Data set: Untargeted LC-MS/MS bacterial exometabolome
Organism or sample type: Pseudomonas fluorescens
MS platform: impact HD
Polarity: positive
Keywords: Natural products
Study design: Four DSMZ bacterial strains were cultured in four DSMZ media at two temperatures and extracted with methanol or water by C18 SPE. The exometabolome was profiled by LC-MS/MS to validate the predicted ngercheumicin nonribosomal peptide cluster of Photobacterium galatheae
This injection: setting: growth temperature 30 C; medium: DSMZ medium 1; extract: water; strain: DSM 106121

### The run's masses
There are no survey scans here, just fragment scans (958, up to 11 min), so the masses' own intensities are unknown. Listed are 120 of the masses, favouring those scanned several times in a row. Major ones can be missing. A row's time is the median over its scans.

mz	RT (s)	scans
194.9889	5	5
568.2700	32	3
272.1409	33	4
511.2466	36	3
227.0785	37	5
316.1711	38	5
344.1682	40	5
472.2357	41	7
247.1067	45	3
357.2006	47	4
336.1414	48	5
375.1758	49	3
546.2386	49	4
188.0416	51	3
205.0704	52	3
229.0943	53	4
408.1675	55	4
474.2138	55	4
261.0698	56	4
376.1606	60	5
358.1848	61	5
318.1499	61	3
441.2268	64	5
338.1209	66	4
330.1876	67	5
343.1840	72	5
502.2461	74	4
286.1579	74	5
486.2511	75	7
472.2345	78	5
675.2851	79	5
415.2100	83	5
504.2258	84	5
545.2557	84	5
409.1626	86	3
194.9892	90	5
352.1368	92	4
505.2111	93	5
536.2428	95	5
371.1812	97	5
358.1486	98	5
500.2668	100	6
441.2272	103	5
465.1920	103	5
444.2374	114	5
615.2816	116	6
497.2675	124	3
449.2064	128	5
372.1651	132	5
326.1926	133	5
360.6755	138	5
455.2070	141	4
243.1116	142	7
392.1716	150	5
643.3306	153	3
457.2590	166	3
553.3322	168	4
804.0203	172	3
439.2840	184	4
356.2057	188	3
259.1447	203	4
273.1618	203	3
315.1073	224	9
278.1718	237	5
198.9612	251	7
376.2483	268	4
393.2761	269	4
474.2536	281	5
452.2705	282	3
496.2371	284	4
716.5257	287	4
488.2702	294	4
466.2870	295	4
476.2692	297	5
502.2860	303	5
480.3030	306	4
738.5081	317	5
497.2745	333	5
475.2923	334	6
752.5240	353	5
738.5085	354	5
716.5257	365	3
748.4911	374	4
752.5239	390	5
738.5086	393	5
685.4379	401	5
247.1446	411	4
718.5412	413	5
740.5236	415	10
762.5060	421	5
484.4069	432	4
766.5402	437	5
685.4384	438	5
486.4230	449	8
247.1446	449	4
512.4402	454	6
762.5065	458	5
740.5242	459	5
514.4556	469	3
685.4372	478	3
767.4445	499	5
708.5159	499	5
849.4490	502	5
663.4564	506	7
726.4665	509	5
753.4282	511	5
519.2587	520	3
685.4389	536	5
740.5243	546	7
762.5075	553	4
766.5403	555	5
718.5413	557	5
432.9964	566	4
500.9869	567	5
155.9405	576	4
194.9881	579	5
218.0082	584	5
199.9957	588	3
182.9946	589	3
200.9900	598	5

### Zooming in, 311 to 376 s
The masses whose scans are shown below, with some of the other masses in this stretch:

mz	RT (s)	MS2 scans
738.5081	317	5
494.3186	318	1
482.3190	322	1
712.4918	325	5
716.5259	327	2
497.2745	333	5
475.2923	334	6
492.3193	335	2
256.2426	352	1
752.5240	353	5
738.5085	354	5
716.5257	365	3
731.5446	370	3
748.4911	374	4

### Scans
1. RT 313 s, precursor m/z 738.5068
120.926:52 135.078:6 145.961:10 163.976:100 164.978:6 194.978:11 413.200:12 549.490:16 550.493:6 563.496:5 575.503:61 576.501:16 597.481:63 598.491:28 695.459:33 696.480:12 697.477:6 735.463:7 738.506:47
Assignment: Tentative composition C41H73NO8P+. Confidence 0.57.
Peak assignments: m/z 738.506 C41H73NO8P+ precursor; m/z 697.477 C39H70O8P+ (loss of C2H3N); m/z 695.459 C39H68O8P+ (loss of C2H5N); m/z 598.491 C35H69NO4P+; m/z 576.501 C36H66NO4+; m/z 575.503 C37H67O4+; m/z 549.490 C35H65O4+

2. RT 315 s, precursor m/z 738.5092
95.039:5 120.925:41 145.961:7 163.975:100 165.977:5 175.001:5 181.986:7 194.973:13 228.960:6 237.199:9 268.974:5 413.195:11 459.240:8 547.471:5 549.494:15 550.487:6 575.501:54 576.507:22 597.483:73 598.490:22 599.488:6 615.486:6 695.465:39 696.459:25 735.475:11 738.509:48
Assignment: A weak lead: PE 36:5, C41H72NO8P, [M+H]+. Confidence 0.56.
Peak assignments: m/z 738.509 C41H73NO8P+ precursor; m/z 696.459 C38H67NO8P+ (loss of C3H6); m/z 695.465 C39H68O8P+ (loss of C2H5N); m/z 575.501 C37H67O4+; m/z 547.471 C35H63O4+; m/z 181.986 C3H5NO6P+; m/z 175.001 C2H8O7P+; m/z 163.975 C3H3NO5P+

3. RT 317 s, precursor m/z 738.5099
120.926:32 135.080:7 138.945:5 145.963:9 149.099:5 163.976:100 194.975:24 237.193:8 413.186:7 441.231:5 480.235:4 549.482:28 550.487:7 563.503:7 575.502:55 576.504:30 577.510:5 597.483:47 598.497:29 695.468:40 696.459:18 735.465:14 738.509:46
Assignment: A weak lead: PE 36:5, C41H72NO8P, [M+H]+. Confidence 0.55.
Peak assignments: m/z 738.509 C41H73NO8P+ precursor; m/z 696.459 C38H67NO8P+ (loss of C3H6); m/z 695.468 C39H68O8P+ (loss of C2H5N); m/z 598.497 C35H69NO4P+; m/z 575.502 C37H67O4+; m/z 563.503 C36H67O4+; m/z 163.976 C3H3NO5P+; m/z 145.963 C3HNO4P+; m/z 135.080 C9H11O+

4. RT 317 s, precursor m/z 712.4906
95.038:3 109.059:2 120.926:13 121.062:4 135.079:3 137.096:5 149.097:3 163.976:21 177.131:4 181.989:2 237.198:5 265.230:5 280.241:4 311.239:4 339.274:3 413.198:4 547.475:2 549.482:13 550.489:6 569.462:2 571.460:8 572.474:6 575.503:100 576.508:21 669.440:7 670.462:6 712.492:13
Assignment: A weak lead: PE 32:1, C37H72NO8P, [M+Na]+. Confidence 0.50.
Peak assignments: m/z 712.492 C37H72NNaO8P+ precursor; m/z 575.503 C35H68NaO4+; m/z 572.474 C31H68NNaO4P+; m/z 311.239 C22H31O+; m/z 137.096 C9H13O+

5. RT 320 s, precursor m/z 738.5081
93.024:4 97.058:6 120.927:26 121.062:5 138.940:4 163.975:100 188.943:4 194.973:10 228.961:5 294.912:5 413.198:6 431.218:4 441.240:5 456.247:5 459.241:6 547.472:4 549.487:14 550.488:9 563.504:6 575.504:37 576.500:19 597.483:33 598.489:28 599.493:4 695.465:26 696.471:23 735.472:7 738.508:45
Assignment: Probably PE 34:2, C39H74NO8P, as [M+Na]+. This ion alone may not settle the call. Confidence 0.75.
Peak assignments: m/z 738.508 C39H74NNaO8P+ precursor; m/z 695.465 C37H69NaO8P+ (loss of C2H5N); m/z 598.489 C33H70NNaO4P+; m/z 597.483 C37H66NaO4+; m/z 456.247 C21H40NNaO6P+; m/z 163.975 C3H3NO5P+; m/z 121.062 C6H10NaO+

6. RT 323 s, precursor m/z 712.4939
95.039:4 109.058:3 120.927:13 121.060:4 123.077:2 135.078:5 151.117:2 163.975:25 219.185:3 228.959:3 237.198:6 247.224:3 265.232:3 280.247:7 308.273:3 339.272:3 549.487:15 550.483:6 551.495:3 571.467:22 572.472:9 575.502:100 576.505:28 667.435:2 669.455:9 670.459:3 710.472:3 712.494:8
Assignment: A weak lead: PE 32:1, C37H72NO8P, [M+Na]+. Confidence 0.50.
Peak assignments: m/z 712.494 C37H72NNaO8P+ precursor; m/z 575.502 C35H68NaO4+; m/z 571.467 C35H64NaO4+; m/z 163.975 C3H3NO5P+; m/z 135.078 C7H12NaO+

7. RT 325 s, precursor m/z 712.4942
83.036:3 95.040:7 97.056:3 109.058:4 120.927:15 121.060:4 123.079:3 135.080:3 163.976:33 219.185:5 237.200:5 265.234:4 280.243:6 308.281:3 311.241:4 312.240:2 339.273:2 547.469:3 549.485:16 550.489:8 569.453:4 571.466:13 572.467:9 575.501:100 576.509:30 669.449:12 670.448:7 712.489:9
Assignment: A weak lead: PE 32:1, C37H72NO8P, [M+Na]+. Confidence 0.50.
Peak assignments: m/z 669.449 C35H67NaO8P+ (loss of C2H5N); m/z 576.509 C33H71NO4P+; m/z 575.501 C35H68NaO4+; m/z 571.466 C35H64NaO4+

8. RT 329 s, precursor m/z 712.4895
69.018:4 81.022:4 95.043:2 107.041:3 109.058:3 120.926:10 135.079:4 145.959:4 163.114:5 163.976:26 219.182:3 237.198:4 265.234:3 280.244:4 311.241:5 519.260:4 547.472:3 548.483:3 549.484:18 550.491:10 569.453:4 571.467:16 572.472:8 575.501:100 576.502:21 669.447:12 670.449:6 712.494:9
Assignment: A weak lead: PE 32:1, C37H72NO8P, [M+Na]+. Confidence 0.50.
Peak assignments: m/z 712.494 C37H72NNaO8P+ precursor; m/z 669.447 C35H67NaO8P+ (loss of C2H5N); m/z 575.501 C35H68NaO4+; m/z 572.472 C36H62NO4+; m/z 571.467 C35H64NaO4+; m/z 135.079 C7H12NaO+

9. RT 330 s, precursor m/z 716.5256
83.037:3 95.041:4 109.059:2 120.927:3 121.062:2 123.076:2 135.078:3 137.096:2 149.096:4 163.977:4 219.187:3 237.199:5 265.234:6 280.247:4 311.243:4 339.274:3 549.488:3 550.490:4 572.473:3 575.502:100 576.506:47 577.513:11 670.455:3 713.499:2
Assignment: Fragments are those of a phosphatidylethanolamine. Mass fits PE 34:2, C39H74NO8P, as [M+H]+.
Peak assignments: m/z 575.502 C37H67O4+

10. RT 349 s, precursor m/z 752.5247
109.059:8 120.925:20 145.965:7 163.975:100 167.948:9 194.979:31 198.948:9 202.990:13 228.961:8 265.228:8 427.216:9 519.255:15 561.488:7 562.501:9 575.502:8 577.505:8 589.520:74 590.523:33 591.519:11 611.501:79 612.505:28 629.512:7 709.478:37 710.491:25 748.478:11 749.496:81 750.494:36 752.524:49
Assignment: Tentative composition C40H76NNaO8P+. Confidence 0.61.
Peak assignments: m/z 752.524 C40H76NNaO8P+ precursor; m/z 709.478 C38H71NaO8P+ (loss of C2H5N); m/z 629.512 C38H70NaO5+; m/z 163.975 C3H3NO5P+; m/z 145.965 C3HNO4P+

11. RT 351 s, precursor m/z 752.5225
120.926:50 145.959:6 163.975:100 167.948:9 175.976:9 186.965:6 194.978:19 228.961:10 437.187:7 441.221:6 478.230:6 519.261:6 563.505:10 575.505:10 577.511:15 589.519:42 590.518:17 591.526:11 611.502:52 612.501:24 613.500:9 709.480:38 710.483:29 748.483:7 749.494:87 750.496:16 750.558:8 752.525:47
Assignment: Tentative composition C40H76NNaO8P+.
Peak assignments: m/z 752.525 C40H76NNaO8P+ precursor; m/z 709.480 C38H71NaO8P+ (loss of C2H5N); m/z 186.965 C2H4O8P+; m/z 163.975 C3H3NO5P+

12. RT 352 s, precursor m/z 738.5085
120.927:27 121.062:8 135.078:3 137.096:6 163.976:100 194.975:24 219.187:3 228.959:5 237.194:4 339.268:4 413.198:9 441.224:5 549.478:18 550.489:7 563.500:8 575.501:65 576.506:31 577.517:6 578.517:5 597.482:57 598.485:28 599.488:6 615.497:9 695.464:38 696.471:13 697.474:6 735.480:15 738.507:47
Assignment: Tentative composition C41H73NO8P+. Confidence 0.57.
Peak assignments: m/z 738.507 C41H73NO8P+ precursor; m/z 697.474 C39H70O8P+ (loss of C2H3N); m/z 695.464 C39H68O8P+ (loss of C2H5N); m/z 615.497 C39H67O5+; m/z 578.517 C36H68NO4+; m/z 577.517 C37H69O4+; m/z 575.501 C37H67O4+; m/z 137.096 C9H13O+

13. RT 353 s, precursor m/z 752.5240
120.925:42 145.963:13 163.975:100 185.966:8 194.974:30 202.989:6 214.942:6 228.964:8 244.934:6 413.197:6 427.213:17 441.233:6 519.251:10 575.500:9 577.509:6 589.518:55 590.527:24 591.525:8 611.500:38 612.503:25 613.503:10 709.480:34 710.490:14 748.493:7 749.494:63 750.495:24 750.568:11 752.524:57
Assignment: Tentative composition C40H76NNaO8P+.
Peak assignments: m/z 752.524 C40H76NNaO8P+ precursor; m/z 709.480 C38H71NaO8P+ (loss of C2H5N); m/z 612.503 C39H66NO4+; m/z 611.500 C38H68NaO4+; m/z 163.975 C3H3NO5P+; m/z 145.963 C3HNO4P+

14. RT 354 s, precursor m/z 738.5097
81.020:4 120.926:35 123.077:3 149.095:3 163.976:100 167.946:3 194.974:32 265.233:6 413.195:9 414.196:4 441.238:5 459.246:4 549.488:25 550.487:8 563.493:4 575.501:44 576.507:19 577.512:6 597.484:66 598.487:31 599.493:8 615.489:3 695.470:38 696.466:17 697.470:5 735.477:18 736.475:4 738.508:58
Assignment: Tentative composition C41H73NO8P+.

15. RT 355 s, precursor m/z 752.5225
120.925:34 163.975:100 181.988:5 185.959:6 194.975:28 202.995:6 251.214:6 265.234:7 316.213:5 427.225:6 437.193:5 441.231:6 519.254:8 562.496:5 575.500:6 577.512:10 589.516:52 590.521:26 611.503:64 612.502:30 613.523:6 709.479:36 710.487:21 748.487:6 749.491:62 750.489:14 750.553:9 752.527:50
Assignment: Tentative composition C40H76NNaO8P+. Confidence 0.61.
Peak assignments: m/z 752.527 C40H76NNaO8P+ precursor; m/z 709.479 C38H71NaO8P+ (loss of C2H5N); m/z 612.502 C39H66NO4+; m/z 316.213 C16H30NO5+; m/z 163.975 C3H3NO5P+

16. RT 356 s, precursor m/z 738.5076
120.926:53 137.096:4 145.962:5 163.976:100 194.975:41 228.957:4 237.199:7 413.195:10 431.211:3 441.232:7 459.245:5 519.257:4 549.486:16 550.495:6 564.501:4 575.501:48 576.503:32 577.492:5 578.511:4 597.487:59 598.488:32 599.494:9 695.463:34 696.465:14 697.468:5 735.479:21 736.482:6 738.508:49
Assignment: Composition C39H74NNaO8P+; not identified further. Confidence 0.96. Class: Glycerophospholipids. This ion alone may not settle the call.
Peak assignments: m/z 738.508 C39H74NNaO8P+ precursor; m/z 695.463 C37H69NaO8P+ (loss of C2H5N); m/z 459.245 C21H41NaO7P+; m/z 145.962 CH2NNaO4P+

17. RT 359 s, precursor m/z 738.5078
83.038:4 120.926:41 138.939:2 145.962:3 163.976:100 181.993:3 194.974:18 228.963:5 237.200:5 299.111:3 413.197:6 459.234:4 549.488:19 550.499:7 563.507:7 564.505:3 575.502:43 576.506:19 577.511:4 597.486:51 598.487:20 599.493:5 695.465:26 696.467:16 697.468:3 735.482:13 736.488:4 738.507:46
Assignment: Composition C39H74NNaO8P+; not identified further. Confidence 0.97. Class: Glycerophospholipids. This ion alone may not settle the call.
Peak assignments: m/z 738.507 C39H74NNaO8P+ precursor; m/z 695.465 C37H69NaO8P+ (loss of C2H5N); m/z 563.507 C36H67O4+

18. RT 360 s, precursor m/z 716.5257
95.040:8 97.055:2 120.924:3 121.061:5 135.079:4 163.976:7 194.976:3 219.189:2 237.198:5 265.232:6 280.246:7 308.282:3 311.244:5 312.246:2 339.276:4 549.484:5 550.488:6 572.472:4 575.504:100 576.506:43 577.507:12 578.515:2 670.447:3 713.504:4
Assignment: Lipid: PE 34:2 (C39H74NO8P, [M+H]+).
Peak assignments: m/z 575.504 C37H67O4+; m/z 549.484 C35H65O4+; m/z 163.976 C3H3NO5P+; m/z 135.079 C9H11O+

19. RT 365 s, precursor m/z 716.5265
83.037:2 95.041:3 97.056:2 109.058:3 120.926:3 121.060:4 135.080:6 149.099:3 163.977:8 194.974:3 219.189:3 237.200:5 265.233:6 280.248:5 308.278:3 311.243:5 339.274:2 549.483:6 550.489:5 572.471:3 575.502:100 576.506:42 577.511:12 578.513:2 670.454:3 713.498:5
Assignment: phosphatidylethanolamine; PE 34:2; C39H74NO8P; [M+H]+. Only the total of carbons and double bonds is known.
Peak assignments: m/z 575.502 C37H67O4+; m/z 135.080 C9H11O+

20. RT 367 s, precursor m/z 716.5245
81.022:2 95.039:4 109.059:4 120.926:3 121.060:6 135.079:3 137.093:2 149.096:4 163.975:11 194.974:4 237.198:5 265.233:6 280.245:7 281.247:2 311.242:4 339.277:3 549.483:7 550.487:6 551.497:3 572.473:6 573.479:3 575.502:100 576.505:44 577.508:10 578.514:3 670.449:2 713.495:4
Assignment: Fragments are those of a phosphatidylethanolamine. Mass fits PE 34:2, C39H74NO8P, as [M+H]+.
Peak assignments: m/z 575.502 C37H67O4+; m/z 163.975 C3H3NO5P+

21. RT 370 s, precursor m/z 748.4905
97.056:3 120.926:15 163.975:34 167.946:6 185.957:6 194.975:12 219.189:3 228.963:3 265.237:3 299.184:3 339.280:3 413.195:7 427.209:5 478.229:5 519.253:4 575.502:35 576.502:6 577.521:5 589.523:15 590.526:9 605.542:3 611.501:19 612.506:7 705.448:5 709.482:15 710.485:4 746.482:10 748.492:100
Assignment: Tentative formulas, best first: C42H71NO8P+ 0.14.

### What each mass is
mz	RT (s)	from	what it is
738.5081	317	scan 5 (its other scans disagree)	likely PE 34:2, C39H74NO8P [M+Na]+
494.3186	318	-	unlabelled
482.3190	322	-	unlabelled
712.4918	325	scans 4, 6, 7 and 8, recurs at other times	tentatively PE 32:1, C37H72NO8P [M+Na]+ (perhaps background, or a peak's tail)
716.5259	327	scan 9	PE 34:2, C39H74NO8P [M+H]+
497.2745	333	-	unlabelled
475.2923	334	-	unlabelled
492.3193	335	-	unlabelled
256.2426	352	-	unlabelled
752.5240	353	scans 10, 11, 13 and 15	tentatively C40H76NNaO8P+
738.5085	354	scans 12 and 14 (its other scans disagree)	tentatively C41H73NO8P+
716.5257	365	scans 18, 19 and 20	PE 34:2, C39H74NO8P [M+H]+
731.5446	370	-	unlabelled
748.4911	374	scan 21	unlabelled